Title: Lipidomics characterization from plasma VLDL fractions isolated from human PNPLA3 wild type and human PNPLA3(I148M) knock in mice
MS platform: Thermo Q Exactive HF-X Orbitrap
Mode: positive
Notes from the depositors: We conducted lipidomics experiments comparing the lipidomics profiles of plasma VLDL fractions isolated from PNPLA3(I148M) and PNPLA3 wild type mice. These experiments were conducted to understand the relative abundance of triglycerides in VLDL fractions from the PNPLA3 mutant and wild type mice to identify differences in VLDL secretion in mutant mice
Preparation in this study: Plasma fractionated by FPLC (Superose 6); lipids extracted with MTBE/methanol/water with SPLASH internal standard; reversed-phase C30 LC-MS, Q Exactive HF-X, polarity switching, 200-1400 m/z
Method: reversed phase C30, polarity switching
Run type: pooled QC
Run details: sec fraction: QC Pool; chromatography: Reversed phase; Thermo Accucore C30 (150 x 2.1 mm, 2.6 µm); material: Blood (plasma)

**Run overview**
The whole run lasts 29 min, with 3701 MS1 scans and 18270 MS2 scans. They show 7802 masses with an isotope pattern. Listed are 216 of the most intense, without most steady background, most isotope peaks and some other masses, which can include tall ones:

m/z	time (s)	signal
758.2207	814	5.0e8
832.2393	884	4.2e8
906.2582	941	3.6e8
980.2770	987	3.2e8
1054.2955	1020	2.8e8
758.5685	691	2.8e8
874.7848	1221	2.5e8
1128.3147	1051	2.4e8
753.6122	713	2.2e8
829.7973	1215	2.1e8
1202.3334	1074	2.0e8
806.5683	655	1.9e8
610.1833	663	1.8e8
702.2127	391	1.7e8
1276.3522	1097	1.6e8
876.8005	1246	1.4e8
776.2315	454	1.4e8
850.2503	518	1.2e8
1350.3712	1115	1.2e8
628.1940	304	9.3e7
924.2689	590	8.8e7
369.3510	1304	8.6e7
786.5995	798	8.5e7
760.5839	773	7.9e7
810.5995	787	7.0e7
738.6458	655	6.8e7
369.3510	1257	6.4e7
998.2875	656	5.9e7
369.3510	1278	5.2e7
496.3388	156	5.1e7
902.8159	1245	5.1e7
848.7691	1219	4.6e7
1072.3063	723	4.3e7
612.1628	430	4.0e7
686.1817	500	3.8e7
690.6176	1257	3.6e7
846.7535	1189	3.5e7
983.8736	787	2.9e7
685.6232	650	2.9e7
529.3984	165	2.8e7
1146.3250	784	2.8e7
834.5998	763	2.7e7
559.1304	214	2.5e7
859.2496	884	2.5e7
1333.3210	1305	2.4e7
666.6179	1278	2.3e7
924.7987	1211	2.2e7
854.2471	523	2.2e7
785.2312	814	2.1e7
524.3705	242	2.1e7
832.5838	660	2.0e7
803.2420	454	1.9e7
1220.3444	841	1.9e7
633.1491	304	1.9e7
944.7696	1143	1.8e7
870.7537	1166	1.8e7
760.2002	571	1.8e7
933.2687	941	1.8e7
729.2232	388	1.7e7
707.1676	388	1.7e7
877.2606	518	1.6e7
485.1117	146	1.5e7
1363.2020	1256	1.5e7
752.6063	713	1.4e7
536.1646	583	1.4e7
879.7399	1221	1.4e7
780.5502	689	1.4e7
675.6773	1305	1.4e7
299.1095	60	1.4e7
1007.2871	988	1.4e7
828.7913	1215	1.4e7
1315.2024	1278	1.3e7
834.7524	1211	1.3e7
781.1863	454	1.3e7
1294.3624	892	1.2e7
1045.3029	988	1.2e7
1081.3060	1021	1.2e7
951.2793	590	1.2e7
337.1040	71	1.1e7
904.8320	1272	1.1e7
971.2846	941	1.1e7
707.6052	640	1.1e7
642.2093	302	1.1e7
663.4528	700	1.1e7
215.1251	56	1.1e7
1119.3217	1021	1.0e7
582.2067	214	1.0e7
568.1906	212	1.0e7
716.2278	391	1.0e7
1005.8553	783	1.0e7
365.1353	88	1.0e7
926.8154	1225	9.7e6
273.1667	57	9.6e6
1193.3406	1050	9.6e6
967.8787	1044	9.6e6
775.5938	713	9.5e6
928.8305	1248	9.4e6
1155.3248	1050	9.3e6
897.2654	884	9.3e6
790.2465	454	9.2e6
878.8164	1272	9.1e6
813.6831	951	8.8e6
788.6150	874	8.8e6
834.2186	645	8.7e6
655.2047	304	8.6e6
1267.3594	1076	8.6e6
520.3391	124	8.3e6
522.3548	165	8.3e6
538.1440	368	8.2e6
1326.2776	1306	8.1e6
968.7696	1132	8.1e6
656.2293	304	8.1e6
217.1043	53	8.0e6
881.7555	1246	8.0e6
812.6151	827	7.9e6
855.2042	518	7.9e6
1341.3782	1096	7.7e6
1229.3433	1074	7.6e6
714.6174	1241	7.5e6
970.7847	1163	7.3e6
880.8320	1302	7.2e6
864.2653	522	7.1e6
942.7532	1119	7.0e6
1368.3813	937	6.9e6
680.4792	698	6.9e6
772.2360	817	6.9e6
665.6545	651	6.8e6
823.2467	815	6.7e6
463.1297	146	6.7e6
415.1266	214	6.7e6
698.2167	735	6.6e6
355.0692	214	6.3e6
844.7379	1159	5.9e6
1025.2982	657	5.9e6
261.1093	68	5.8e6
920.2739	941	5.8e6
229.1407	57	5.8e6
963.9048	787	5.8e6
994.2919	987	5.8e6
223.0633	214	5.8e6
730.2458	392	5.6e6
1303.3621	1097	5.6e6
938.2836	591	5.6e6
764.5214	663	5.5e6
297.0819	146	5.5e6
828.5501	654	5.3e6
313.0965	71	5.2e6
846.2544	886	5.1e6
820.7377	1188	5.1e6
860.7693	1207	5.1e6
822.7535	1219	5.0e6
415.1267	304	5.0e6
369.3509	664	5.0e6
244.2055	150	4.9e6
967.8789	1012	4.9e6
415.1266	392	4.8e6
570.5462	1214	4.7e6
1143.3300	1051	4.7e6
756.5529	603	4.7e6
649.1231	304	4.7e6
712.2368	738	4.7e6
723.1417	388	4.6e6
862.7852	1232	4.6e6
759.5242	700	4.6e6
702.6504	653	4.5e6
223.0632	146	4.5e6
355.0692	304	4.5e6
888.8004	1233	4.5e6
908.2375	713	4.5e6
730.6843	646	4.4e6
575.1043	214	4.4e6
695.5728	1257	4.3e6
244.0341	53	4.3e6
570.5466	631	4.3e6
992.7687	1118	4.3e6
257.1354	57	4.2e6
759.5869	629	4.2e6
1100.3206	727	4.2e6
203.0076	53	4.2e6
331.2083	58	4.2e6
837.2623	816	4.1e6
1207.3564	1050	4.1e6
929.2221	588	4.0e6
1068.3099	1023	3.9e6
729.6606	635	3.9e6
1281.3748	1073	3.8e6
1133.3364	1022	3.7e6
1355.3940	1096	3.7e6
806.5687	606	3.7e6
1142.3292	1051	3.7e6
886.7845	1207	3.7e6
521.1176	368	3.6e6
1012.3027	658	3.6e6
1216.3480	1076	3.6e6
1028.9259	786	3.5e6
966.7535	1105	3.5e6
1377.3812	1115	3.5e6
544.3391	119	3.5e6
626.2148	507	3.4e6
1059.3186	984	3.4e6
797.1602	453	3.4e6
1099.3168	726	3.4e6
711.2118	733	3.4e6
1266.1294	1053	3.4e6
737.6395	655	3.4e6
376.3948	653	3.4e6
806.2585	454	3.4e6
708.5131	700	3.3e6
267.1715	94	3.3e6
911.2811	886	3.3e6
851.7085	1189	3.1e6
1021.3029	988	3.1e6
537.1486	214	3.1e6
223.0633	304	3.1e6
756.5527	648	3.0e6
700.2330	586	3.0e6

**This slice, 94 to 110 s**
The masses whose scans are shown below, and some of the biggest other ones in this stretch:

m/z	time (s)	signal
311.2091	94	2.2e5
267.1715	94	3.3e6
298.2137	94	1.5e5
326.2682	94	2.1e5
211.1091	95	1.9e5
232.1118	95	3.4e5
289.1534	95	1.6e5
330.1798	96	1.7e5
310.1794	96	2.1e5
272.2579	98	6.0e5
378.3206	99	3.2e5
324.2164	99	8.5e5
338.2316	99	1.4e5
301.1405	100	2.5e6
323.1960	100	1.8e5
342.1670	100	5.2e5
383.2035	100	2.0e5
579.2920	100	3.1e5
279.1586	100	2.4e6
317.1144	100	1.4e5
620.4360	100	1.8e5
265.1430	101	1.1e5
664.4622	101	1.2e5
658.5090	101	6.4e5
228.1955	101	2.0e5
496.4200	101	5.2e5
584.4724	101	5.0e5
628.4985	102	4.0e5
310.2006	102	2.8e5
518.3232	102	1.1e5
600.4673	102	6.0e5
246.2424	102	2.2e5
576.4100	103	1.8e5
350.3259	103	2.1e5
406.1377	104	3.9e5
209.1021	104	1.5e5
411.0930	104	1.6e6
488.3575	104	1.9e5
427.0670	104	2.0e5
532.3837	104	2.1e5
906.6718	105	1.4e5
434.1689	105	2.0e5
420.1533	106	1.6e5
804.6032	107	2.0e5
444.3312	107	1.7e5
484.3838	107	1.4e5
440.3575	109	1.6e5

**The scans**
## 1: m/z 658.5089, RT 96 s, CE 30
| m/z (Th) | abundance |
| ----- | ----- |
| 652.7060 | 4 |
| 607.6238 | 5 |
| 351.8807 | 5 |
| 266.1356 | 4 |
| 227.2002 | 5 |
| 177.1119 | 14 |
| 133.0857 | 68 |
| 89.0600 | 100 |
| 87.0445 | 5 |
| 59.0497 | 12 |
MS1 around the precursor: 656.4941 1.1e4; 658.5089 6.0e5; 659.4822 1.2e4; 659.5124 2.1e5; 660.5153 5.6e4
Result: C33H72NO11+; most likely C33H68O11 as [M+NH4]+. No structure assigned. Estimated probability 0.76. Likely class: Organooxygen compounds.
Peak formulas, by exact mass:
  227.2002 C14H27O2+
  177.1119 C8H17O4+
  133.0857 C6H13O3+
  89.0600 C4H9O2+
  87.0445 C4H7O2+
  59.0497 C3H7O+
Ranked candidates for C33H68O11 [M+NH4]+:
  C13-Alcohol-10-ethoxylate, CCCCCCCCCCCCCOCCOCCOCCOCCOCCOCCOCCOCCOCCOCCO (15%)
  CCCCCCCCCCCC(C)OCCOCCOCCOCCOCCOCCOCCOCCOCCOCCO (15%)
  CC(C)CCCCCCCCCCOCCOCCOCCOCCOCCOCCOCCOCCOCCOCCO (5%)
  not listed (65%)

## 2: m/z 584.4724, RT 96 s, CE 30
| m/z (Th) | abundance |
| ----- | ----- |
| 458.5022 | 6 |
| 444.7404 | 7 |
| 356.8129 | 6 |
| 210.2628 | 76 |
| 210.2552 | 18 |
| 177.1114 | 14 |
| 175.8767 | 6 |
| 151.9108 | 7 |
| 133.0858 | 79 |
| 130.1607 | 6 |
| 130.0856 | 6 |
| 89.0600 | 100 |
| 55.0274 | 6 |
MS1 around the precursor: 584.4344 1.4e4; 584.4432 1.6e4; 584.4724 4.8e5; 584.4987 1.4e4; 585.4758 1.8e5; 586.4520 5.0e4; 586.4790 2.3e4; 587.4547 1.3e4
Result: C30H66NO9+; most likely C30H62O9 as [M+NH4]+. No structure assigned. This scan alone may not settle the call. Estimated probability 0.70.
Peak formulas, by exact mass:
  177.1114 C8H17O4+
  133.0858 C6H13O3+
  89.0600 C4H9O2+
Ranked candidates for C30H62O9 [M+NH4]+:
  CCCCCCCCCCCCCCOCCOCCOCCOCCOCCOCCOCCOCCO (27%)
  CCCCCCCOCCOCCOCCOCCOCCOCCOCCOCCOCCCCCCC (3%)
  CCCCCCCCOCCOCCOCCOCCOCCOCCOCCOCCOCCCCCC (3%)
  not listed (67%)

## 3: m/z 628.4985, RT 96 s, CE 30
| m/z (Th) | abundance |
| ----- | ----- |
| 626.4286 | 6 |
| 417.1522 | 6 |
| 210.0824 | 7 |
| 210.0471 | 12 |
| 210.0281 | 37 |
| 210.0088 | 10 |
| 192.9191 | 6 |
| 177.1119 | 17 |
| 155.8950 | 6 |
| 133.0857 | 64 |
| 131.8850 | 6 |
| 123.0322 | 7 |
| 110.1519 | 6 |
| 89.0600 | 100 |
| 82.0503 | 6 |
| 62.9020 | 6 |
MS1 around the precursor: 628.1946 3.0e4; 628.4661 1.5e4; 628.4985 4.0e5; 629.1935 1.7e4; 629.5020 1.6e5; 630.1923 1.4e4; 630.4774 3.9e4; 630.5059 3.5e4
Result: Tentative composition C32H70NO10+. This spectrum alone may not be enough to confirm it. Estimated probability 0.82.
Peak formulas, by exact mass:
  177.1119 C8H17O4+
  133.0857 C6H13O3+
  89.0600 C4H9O2+
Ranked candidates for C32H66O10 [M+NH4]+:
  CCCCCCCCOCC(C)OCC(C)OCC(C)OCC(C)OCC(C)OCC(C)OCCOCCOCCO (in silico) (15%)
  not listed (85%)

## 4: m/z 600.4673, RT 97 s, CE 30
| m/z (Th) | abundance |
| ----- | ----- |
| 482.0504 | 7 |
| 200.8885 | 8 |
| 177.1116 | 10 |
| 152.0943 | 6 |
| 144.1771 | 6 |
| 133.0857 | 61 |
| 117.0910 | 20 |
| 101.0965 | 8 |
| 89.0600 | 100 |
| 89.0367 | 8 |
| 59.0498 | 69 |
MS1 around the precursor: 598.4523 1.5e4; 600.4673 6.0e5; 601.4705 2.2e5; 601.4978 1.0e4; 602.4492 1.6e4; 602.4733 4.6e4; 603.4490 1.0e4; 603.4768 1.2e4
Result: [M+NH4]+ of C30H62O10: Polidocanol, CCCCCCCCCCCCOCCOCCOCCOCCOCCOCCOCCOCCOCCO, or an isomer much like it. Estimated probability 0.94. Likely class: Organooxygen compounds.
Peak formulas, by exact mass:
  177.1116 C8H17O4+
  133.0857 C6H13O3+
  117.0910 C6H13O2+
  101.0965 C6H13O+
  89.0600 C4H9O2+
  59.0498 C3H7O+
Ranked candidates for C30H62O10 [M+NH4]+:
  Polidocanol, CCCCCCCCCCCCOCCOCCOCCOCCOCCOCCOCCOCCOCCO (38%)
  CCCCCCCCCCOCC(C)OCC(C)OCCOCCOCCOCCOCCOCCOCCO (34%)
  not listed (28%)

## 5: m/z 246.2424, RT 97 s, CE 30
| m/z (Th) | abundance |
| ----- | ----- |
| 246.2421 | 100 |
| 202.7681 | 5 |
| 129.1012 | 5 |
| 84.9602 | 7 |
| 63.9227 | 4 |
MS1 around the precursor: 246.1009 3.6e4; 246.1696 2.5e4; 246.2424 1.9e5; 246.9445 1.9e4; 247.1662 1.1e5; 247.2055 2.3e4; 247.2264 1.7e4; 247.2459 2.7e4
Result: Tentative composition C14H32NO2+. This scan alone may not settle the call.

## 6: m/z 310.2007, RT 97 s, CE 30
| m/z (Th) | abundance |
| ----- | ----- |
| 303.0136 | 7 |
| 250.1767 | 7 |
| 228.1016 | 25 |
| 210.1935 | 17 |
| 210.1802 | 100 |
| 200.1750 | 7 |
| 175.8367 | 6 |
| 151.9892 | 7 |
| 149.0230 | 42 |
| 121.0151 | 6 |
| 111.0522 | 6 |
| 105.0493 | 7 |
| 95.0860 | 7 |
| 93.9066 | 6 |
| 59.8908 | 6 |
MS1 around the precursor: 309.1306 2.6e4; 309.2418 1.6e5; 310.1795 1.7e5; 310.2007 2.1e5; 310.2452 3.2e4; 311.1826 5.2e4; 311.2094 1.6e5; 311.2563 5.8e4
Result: Low-mass fragments fit 95.0860 C7H11+. No confident formula. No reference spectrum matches. The spectrum may be mixed.

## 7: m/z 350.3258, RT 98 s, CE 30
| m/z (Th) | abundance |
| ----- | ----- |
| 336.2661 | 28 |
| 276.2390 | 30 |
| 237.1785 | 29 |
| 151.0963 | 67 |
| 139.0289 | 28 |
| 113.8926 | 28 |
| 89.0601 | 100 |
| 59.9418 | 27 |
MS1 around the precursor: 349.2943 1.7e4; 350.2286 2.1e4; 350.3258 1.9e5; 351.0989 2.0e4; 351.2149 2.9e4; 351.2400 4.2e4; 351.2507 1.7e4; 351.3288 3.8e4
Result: [M+NH4]+ of C19H40O4; a weak lead is 2-[2-(2-tridecoxyethoxy)ethoxy]ethanol, CCCCCCCCCCCCCOCCOCCOCCO or something close to it. Some main peaks are unassigned, so the spectrum may be mixed.

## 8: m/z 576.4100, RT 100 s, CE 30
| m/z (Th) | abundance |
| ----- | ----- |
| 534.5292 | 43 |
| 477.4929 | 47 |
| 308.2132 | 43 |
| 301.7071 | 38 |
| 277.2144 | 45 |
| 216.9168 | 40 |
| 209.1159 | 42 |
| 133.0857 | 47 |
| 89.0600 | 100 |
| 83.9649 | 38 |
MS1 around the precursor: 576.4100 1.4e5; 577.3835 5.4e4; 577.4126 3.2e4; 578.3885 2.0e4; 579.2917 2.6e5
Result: Tentative composition C30H58NO9+.

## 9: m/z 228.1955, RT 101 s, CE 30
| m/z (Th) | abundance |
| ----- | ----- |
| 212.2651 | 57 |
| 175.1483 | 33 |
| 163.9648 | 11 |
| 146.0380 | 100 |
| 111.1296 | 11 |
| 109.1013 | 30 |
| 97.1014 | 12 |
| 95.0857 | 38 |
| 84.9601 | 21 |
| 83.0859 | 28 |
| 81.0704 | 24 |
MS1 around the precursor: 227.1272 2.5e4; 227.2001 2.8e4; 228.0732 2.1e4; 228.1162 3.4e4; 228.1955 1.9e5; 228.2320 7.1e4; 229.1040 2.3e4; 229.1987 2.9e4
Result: Ion formula C13H26NO2+; adduct and structure open. The spectrum may be mixed.

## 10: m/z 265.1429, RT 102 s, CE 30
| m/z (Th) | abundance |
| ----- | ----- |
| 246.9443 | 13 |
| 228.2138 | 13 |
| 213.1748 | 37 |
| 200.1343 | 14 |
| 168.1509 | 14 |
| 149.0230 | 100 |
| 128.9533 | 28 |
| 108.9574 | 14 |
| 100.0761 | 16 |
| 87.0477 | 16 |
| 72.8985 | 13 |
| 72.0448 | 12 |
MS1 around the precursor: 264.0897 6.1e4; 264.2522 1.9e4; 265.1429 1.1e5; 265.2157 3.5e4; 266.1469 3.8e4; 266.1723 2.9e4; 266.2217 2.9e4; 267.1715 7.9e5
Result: Tentative composition C15H21O4+. Some main peaks are unassigned, so the spectrum may be mixed.

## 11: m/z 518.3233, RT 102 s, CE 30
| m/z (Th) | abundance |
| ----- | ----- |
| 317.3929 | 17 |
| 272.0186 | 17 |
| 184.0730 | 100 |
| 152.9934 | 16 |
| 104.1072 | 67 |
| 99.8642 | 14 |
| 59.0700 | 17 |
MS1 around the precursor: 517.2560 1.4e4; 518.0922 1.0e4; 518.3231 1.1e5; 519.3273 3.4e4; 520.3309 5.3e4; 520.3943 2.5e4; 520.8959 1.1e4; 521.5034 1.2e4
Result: LPC 18:3, C26H48NO7P, [M+H]+; lysophosphatidylcholine by its class-specific fragments.
Peak formulas, by exact mass:
  184.0730 C5H15NO4P+
  104.1072 C5H14NO+

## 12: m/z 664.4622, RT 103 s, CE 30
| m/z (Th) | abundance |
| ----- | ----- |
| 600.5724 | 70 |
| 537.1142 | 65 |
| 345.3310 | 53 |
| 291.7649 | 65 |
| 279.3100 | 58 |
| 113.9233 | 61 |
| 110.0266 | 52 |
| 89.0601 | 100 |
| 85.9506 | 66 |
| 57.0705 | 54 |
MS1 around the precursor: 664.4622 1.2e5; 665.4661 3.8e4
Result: Tentative composition C34H66NO11+. Some main peaks are unassigned, so the spectrum may be mixed.

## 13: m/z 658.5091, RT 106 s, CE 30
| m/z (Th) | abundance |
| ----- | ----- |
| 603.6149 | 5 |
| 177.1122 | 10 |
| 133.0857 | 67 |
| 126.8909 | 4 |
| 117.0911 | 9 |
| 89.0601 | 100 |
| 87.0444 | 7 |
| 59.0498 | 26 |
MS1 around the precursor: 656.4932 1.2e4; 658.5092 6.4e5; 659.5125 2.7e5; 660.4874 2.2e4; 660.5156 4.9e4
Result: C33H72NO11+; most likely C33H68O11 as [M+NH4]+. No structure assigned. Estimated probability 0.76. Likely class: Organooxygen compounds.
Peak formulas, by exact mass:
  177.1122 C8H17O4+
  133.0857 C6H13O3+
  117.0911 C6H13O2+
  89.0601 C4H9O2+
  87.0444 C4H7O2+
  59.0498 C3H7O+
Ranked candidates for C33H68O11 [M+NH4]+:
  C13-Alcohol-10-ethoxylate, CCCCCCCCCCCCCOCCOCCOCCOCCOCCOCCOCCOCCOCCOCCO (15%)
  CCCCCCCCCCCC(C)OCCOCCOCCOCCOCCOCCOCCOCCOCCOCCO (15%)
  CC(C)CCCCCCCCCCOCCOCCOCCOCCOCCOCCOCCOCCOCCOCCO (5%)
  not listed (65%)

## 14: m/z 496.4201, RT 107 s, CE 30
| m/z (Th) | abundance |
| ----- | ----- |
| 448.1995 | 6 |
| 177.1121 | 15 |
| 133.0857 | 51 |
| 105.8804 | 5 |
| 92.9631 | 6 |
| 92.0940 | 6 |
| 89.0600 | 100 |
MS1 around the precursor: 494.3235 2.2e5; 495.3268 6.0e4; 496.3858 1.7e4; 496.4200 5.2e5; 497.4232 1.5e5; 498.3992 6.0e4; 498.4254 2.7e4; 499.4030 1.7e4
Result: [M+NH4]+ of C26H54O7; a weak lead is 3,6,9,12,15,18-Hexaoxadotriacontan-1-ol, CCCCCCCCCCCCCCOCCOCCOCCOCCOCCOCCO or something close to it. Estimated probability 0.52. Likely class: Organooxygen compounds.
Ranked candidates for C26H54O7 [M+NH4]+:
  3,6,9,12,15,18-Hexaoxadotriacontan-1-ol, CCCCCCCCCCCCCCOCCOCCOCCOCCOCCOCCO (28%)
  not listed (72%)

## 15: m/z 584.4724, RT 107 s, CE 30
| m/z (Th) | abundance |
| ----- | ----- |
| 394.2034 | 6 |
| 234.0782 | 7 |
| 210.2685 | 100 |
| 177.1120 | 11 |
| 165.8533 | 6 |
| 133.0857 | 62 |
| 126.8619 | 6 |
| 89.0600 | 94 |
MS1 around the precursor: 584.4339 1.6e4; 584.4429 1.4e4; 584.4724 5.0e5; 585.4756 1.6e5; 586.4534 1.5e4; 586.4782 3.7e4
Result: C30H66NO9+; most likely C30H62O9 as [M+NH4]+. No structure assigned. Estimated probability 0.75.
Peak formulas, by exact mass:
  177.1120 C8H17O4+
  133.0857 C6H13O3+
  89.0600 C4H9O2+
Ranked candidates for C30H62O9 [M+NH4]+:
  CCCCCCCCCCCCCCOCCOCCOCCOCCOCCOCCOCCOCCO (43%)
  CCCCCCCOCCOCCOCCOCCOCCOCCOCCOCCOCCCCCCC (5%)
  CCCCCCCCOCCOCCOCCOCCOCCOCCOCCOCCOCCCCCC (5%)
  not listed (47%)

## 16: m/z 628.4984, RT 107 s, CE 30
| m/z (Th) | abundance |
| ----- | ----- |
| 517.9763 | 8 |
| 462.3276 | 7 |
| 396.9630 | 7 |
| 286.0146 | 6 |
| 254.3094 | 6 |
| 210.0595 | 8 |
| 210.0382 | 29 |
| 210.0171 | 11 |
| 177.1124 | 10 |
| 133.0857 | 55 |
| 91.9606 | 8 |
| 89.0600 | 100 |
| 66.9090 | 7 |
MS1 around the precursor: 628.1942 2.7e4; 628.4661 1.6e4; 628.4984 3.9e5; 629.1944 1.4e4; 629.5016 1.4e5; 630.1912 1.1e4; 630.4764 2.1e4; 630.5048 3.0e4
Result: [M+NH4]+ of C32H66O10; a weak lead is CCCCCCCCCCCCCCOCCOCCOCCOCCOCCOCCOCCOCCOCCO or something close to it. Estimated probability 0.51. Likely class: Organooxygen compounds.
Peak formulas, by exact mass:
  177.1124 C8H17O4+
  133.0857 C6H13O3+
  89.0600 C4H9O2+
Ranked candidates for C32H66O10 [M+NH4]+:
  CCCCCCCCCCCCCCOCCOCCOCCOCCOCCOCCOCCOCCOCCO (36%)
  not listed (64%)

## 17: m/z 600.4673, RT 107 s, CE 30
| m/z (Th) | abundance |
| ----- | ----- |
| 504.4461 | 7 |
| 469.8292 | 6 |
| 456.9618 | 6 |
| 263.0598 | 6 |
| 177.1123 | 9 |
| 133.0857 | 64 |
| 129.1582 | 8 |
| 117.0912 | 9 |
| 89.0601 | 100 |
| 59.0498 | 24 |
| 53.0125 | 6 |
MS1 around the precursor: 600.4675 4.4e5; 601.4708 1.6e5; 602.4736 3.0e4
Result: [M+NH4]+ of C30H62O10; probably Polidocanol, CCCCCCCCCCCCOCCOCCOCCOCCOCCOCCOCCOCCOCCO or a near isomer. Estimated probability 0.90.
Peak formulas, by exact mass:
  177.1123 C8H17O4+
  133.0857 C6H13O3+
  117.0912 C6H13O2+
  89.0601 C4H9O2+
  59.0498 C3H7O+
Ranked candidates for C30H62O10 [M+NH4]+:
  Polidocanol, CCCCCCCCCCCCOCCOCCOCCOCCOCCOCCOCCOCCOCCO (37%)
  not listed (63%)

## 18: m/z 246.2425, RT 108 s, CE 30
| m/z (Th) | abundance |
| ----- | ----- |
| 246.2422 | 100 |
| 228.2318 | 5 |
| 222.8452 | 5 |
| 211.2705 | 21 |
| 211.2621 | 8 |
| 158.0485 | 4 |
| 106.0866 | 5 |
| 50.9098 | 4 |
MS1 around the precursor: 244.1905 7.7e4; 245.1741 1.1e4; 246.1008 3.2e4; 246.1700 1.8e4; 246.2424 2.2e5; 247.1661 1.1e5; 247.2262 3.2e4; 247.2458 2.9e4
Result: Tentative composition C14H32NO2+.

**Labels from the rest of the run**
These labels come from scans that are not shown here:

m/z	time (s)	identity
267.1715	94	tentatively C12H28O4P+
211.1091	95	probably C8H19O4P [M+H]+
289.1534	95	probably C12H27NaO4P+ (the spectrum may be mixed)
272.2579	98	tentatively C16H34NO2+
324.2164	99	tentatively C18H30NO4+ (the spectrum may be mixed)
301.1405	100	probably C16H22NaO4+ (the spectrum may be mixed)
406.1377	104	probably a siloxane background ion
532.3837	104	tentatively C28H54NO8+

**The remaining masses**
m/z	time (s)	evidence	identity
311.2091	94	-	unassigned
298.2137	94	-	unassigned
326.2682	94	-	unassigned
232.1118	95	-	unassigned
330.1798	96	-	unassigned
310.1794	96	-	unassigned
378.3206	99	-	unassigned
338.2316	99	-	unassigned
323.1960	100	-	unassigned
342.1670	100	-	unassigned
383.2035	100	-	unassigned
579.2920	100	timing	probably [2M+Na]+ of the molecule that gives 301.1405 (C16H22O4)
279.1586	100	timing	probably [M+H]+ of the molecule that gives 301.1405 (C16H22O4)
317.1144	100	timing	probably [M+K]+ of the molecule that gives 301.1405 (C16H22O4)
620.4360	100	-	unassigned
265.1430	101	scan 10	tentatively C15H21O4+ (the spectrum may be mixed)
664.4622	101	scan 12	tentatively C34H66NO11+ (the spectrum may be mixed)
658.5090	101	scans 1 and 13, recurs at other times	probably C33H68O11 [M+NH4]+ (perhaps background, or a peak's tail)
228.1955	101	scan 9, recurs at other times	probably C13H26NO2+ (the spectrum may be mixed) (perhaps background, or a peak's tail)
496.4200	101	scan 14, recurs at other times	tentatively 3,6,9,12,15,18-Hexaoxadotriacontan-1-ol or an isomer, C26H54O7 [M+NH4]+, usually a lab contaminant (perhaps background, or a peak's tail)
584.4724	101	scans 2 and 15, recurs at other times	probably C30H62O9 [M+NH4]+ (perhaps background, or a peak's tail)
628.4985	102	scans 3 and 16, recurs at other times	tentatively CCCCCCCCCCCCCCOCCOCCOCCOCCOCCOCCOCCOCCOCCO or an isomer, C32H66O10 [M+NH4]+, usually a lab contaminant (perhaps background, or a peak's tail)
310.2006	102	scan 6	unassigned
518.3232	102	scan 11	LPC 18:3, C26H48NO7P [M+H]+
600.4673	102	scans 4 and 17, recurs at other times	Polidocanol or an isomer, C30H62O10 [M+NH4]+, usually a lab contaminant (perhaps background, or a peak's tail)
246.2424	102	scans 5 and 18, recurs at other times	tentatively C14H32NO2+ (perhaps background, or a peak's tail)
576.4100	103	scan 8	tentatively C30H58NO9+
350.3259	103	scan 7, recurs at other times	tentatively 2-[2-(2-tridecoxyethoxy)ethoxy]ethanol or an isomer, C19H40O4 [M+NH4]+ (the spectrum may be mixed), usually a lab contaminant (perhaps background, or a peak's tail)
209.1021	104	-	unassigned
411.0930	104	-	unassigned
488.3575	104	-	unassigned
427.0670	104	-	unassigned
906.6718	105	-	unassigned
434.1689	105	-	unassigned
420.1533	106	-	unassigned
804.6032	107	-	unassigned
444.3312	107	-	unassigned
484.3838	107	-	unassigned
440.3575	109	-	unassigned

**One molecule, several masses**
- At 100 s, 4 masses probably come from one molecule, C16H22O4: 301.1405 [M+Na]+, 279.1586 [M+H]+, 317.1144 [M+K]+ and 579.2920 [2M+Na]+.